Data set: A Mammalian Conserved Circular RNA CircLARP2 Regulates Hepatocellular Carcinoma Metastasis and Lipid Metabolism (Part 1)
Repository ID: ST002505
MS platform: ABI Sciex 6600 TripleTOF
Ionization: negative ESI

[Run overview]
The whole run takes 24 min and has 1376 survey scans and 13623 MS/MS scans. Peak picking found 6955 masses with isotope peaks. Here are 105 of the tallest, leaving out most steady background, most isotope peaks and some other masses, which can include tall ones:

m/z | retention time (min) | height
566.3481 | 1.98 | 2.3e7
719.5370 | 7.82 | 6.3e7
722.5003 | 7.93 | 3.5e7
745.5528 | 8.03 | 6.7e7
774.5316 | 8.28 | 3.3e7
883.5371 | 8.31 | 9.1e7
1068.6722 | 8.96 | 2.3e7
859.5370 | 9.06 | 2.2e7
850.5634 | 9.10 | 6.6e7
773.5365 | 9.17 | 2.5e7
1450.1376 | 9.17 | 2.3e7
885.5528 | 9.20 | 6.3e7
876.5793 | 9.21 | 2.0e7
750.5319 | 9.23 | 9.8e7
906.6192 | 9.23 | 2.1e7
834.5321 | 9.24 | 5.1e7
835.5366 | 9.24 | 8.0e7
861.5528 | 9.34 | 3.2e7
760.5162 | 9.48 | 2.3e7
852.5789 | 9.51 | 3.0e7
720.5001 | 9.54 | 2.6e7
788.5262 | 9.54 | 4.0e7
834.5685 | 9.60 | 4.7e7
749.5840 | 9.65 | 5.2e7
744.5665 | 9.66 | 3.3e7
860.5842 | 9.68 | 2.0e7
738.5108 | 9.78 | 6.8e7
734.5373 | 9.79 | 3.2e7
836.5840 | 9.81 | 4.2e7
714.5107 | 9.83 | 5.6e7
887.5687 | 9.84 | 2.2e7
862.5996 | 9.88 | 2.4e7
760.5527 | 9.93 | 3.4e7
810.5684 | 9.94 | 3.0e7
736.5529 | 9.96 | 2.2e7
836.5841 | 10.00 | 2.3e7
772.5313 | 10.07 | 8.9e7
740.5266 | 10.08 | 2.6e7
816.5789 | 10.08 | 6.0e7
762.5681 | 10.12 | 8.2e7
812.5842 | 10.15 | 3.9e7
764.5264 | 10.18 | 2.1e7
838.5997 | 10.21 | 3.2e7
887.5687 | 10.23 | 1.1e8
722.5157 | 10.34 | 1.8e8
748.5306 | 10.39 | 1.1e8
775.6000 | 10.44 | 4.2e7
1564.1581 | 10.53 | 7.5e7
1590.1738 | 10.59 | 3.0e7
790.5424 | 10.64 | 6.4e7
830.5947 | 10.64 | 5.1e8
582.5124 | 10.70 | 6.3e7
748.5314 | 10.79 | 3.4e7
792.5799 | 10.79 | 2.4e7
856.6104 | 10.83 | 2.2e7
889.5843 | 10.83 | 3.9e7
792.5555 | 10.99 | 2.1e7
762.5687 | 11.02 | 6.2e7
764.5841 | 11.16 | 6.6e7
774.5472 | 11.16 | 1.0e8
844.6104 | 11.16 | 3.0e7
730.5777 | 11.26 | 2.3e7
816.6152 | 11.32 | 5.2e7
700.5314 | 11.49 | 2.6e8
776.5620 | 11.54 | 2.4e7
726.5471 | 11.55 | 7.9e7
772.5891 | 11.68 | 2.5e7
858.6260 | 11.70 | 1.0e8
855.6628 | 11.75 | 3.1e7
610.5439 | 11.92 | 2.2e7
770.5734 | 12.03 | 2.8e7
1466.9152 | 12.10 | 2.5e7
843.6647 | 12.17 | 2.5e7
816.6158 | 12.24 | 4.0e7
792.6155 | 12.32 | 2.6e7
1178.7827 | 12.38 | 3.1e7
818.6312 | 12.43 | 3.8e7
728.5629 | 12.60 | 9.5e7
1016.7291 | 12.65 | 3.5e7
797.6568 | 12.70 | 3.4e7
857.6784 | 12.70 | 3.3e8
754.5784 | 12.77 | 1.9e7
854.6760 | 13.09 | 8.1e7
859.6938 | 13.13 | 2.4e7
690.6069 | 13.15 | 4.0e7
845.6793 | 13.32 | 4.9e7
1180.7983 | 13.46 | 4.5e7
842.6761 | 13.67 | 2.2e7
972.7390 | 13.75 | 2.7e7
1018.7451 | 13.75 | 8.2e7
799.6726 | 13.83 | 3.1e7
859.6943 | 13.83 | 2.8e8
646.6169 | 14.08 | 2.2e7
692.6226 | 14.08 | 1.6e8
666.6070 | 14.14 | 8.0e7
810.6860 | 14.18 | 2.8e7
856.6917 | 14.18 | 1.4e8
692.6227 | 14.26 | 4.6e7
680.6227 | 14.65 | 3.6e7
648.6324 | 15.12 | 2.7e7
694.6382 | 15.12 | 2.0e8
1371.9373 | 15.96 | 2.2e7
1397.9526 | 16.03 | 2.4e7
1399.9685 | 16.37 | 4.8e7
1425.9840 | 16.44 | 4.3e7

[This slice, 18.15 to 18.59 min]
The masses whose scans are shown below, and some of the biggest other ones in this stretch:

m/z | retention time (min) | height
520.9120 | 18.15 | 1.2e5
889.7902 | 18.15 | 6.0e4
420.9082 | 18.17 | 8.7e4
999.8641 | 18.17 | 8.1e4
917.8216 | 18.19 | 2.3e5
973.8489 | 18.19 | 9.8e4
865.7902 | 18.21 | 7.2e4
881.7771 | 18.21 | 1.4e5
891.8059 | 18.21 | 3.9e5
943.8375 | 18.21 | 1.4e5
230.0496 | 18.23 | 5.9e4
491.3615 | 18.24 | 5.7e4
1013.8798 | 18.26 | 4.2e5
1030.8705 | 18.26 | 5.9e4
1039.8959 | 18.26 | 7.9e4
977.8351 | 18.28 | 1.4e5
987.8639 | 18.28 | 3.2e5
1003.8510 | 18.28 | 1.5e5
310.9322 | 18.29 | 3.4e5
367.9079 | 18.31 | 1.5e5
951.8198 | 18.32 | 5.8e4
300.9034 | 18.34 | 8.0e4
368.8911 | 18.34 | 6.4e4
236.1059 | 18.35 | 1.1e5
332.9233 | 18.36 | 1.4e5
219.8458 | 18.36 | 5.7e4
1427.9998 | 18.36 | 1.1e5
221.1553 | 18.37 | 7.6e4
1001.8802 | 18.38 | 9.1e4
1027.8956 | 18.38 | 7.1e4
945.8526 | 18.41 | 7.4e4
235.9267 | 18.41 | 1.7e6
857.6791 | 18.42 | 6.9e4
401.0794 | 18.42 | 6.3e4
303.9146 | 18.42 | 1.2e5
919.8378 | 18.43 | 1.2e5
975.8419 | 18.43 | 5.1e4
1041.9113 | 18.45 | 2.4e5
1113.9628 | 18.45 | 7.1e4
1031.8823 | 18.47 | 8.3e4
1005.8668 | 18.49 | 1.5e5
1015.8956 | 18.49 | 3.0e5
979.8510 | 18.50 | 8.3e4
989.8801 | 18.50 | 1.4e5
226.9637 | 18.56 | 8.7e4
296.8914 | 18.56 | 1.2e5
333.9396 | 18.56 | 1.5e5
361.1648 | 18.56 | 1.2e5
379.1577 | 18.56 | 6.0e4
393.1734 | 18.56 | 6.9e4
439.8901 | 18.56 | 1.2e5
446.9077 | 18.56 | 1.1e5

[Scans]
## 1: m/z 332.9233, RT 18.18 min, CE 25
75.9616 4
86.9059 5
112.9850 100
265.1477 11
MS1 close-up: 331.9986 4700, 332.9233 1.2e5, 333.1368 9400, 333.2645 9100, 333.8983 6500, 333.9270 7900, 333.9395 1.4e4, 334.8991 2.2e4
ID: Likely inorganic or metal-containing ion.

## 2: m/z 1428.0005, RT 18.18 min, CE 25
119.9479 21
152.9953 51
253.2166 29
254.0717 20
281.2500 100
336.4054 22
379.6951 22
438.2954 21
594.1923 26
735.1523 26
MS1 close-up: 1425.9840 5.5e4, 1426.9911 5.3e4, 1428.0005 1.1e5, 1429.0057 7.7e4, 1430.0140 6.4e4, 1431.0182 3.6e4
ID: Ion formula probably C79H145O17P2-.

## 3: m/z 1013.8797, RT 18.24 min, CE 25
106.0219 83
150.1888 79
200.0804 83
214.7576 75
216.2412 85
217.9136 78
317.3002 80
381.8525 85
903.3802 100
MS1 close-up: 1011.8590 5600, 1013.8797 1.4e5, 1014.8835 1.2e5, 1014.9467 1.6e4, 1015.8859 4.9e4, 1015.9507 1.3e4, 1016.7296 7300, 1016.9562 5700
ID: Ion formula probably C64H117O8-. This scan alone may not settle the call. Some main peaks are unassigned, so the spectrum may be mixed.

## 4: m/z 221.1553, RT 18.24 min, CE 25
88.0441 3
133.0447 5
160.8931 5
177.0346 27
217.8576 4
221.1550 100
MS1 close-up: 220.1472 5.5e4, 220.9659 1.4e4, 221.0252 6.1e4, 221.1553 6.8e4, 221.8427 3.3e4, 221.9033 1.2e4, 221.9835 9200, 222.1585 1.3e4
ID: The ion is C14H21O2-. Possibly formed in the source. The spectrum may be mixed.

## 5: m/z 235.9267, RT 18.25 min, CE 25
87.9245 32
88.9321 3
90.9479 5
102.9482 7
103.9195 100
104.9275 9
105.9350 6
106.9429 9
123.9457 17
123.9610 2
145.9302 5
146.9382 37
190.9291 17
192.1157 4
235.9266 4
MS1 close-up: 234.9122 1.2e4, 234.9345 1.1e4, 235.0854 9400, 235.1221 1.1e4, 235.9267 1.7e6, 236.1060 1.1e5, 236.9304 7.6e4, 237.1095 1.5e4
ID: Likely inorganic or metal-containing ion.

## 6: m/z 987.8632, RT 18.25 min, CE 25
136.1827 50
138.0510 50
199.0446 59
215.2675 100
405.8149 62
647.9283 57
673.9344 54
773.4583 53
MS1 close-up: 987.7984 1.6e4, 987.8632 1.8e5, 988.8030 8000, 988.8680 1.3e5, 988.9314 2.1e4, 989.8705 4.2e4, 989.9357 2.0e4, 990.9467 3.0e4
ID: Ion formula probably C62H115O8-. Some main peaks are unassigned, so the spectrum may be mixed.

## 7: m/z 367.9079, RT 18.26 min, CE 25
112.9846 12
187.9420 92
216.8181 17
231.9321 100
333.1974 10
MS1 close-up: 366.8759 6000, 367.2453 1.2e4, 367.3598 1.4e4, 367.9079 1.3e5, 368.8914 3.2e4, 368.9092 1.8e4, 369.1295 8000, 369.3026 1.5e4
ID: Likely inorganic or metal-containing ion.

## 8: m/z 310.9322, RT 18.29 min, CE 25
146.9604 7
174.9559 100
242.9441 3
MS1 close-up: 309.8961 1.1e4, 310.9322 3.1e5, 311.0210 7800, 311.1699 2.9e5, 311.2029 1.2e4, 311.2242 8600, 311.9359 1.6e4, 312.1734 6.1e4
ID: Likely inorganic or metal-containing ion. The spectrum may be mixed.

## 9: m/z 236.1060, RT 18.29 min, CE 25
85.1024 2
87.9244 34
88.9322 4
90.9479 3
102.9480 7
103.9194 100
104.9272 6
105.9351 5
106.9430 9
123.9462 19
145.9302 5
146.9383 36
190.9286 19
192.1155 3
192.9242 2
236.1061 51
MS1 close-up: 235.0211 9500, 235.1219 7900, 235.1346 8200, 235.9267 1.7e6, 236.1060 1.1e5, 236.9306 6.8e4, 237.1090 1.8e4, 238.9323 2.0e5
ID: Likely inorganic or metal-containing ion. The spectrum may be mixed.

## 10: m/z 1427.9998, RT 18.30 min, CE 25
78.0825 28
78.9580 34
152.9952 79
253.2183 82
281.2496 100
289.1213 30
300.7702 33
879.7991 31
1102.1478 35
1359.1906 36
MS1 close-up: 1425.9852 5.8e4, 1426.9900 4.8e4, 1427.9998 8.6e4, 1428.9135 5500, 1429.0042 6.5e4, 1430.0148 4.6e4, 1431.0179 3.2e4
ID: Ion formula probably C79H145O17P2-. This scan alone may not settle the call.

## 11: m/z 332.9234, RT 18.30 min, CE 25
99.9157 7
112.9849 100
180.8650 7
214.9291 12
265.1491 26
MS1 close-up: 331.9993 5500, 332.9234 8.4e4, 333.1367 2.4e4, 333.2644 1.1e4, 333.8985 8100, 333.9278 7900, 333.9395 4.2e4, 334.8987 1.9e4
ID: Likely inorganic or metal-containing ion.

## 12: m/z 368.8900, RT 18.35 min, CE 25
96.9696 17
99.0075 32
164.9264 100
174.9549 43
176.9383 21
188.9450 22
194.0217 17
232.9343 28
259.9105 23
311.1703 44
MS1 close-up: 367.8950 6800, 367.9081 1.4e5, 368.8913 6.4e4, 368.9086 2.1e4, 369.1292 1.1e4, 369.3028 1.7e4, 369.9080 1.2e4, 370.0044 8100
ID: Likely inorganic or metal-containing ion.

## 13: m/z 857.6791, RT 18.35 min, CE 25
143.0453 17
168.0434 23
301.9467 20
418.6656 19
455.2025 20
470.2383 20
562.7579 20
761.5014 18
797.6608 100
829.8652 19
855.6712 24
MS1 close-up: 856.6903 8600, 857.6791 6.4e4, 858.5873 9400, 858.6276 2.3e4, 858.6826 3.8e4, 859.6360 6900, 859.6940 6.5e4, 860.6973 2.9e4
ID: Level 3: SM 42:2;O2 | C47H93N2O6P | [M+HCOO]-.
Annotated peaks: 168.0434: C4H11NO4P-

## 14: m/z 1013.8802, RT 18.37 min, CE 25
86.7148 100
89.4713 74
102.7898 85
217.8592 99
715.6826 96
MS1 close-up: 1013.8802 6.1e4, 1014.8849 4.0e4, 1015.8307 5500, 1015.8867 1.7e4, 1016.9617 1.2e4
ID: Ion formula probably C64H117O8-. This scan alone may not settle the call. Some main peaks are unassigned, so the spectrum may be mixed.

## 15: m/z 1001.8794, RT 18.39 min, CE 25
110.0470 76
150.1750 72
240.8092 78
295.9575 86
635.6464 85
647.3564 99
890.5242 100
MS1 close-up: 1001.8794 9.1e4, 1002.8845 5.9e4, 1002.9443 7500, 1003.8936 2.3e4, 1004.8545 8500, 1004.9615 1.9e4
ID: Ion formula probably C63H117O8-. Some main peaks are unassigned, so the spectrum may be mixed.

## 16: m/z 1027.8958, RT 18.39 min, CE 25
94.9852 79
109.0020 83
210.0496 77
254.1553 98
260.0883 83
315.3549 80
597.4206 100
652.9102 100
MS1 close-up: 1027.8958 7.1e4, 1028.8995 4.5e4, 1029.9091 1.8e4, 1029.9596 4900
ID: Ion formula probably C65H119O8-. This scan alone may not settle the call. Some main peaks are unassigned, so the spectrum may be mixed.

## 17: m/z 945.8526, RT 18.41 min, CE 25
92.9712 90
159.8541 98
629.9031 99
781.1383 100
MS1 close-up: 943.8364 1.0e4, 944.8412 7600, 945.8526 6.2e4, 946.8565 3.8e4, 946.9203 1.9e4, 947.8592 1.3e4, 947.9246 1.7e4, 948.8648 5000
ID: Ion formula probably C60H113O7-. Some main peaks are unassigned, so the spectrum may be mixed.

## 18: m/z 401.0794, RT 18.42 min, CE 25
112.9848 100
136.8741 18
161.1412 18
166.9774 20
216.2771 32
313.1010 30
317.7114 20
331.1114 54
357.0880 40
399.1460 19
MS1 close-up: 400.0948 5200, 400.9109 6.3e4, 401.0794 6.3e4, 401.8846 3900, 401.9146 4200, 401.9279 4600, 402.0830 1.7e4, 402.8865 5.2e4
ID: Precursor loses CO2 to 357.0880. No confident formula. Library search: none.

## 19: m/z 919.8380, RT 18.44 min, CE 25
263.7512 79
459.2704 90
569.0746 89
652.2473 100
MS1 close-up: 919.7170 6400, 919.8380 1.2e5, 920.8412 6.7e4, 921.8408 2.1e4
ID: Ion formula probably C58H111O7-. This scan alone may not settle the call. Some main peaks are unassigned, so the spectrum may be mixed.

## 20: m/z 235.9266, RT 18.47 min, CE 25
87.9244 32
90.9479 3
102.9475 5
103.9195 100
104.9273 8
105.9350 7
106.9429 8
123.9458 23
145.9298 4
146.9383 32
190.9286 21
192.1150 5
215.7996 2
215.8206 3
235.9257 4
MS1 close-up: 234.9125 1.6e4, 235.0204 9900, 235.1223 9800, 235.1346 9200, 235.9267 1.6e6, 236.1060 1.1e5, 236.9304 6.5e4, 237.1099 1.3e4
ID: Likely inorganic or metal-containing ion.

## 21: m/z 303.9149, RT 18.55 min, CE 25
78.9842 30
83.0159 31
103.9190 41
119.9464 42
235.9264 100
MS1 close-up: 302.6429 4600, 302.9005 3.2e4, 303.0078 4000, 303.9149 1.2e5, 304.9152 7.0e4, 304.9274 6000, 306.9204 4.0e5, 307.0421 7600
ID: Likely inorganic or metal-containing ion.

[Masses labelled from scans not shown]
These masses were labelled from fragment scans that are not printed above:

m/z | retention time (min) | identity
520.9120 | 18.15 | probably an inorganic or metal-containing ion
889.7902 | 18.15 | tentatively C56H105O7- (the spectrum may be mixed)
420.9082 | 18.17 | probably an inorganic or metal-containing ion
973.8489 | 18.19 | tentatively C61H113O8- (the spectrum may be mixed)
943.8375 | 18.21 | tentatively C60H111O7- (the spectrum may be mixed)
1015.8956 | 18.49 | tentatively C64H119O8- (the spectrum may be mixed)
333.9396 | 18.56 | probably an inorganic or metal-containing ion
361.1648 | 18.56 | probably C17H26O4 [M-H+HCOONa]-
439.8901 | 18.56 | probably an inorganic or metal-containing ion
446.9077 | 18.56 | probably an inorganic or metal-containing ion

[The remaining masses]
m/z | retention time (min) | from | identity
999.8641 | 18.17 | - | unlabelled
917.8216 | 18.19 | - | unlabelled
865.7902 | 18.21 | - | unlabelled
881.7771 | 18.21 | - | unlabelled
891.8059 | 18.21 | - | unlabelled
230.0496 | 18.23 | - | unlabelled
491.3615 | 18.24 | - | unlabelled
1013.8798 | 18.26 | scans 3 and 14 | tentatively C64H117O8- (the spectrum may be mixed), which with 1003.8510 and 1030.8705 fits [M+HCOO]- of C63H116O6
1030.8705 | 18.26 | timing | probably [M+NO3]- of the molecule that gives 1013.8798 (tentatively C63H116O6)
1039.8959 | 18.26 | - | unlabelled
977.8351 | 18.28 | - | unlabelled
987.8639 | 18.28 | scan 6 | tentatively C62H115O8- (the spectrum may be mixed)
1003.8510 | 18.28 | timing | probably [M+Cl]- of the molecule that gives 1013.8798 (tentatively C63H116O6)
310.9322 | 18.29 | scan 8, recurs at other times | probably an inorganic or metal-containing ion (perhaps background, or a peak's tail)
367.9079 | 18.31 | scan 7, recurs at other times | probably an inorganic or metal-containing ion (perhaps background, or a peak's tail)
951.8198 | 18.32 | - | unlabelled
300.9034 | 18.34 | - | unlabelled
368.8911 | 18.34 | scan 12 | probably an inorganic or metal-containing ion
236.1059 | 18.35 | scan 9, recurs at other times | probably an inorganic or metal-containing ion (perhaps background, or a peak's tail)
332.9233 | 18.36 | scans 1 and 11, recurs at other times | probably an inorganic or metal-containing ion (perhaps background, or a peak's tail)
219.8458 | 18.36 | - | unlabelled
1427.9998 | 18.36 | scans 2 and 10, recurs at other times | tentatively C79H145O17P2- (perhaps background, or a peak's tail)
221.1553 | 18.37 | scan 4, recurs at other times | probably C14H21O2- (the spectrum may be mixed) (perhaps background, or a peak's tail)
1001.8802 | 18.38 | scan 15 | tentatively C63H117O8- (the spectrum may be mixed)
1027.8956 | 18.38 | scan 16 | tentatively C65H119O8- (the spectrum may be mixed)
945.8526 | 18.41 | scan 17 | tentatively C60H113O7- (the spectrum may be mixed)
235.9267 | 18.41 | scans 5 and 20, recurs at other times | probably an inorganic or metal-containing ion (perhaps background, or a peak's tail)
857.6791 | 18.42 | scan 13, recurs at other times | SM 42:2;O2, C47H93N2O6P [M+HCOO]- (perhaps background, or a peak's tail)
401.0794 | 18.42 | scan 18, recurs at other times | unlabelled (perhaps background, or a peak's tail)
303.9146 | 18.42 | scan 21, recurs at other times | probably an inorganic or metal-containing ion (perhaps background, or a peak's tail)
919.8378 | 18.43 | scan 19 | tentatively C58H111O7- (the spectrum may be mixed)
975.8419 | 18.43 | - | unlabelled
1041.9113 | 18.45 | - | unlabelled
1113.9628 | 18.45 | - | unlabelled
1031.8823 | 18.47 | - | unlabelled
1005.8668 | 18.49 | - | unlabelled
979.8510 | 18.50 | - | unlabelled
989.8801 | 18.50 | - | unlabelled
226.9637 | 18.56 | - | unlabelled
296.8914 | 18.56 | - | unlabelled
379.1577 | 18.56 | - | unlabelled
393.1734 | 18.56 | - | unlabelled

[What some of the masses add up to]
- At 18.26 min, 3 masses probably come from one molecule, C63H116O6: 1013.8798 [M+HCOO]-, 1003.8510 [M+Cl]- and 1030.8705 [M+NO3]-.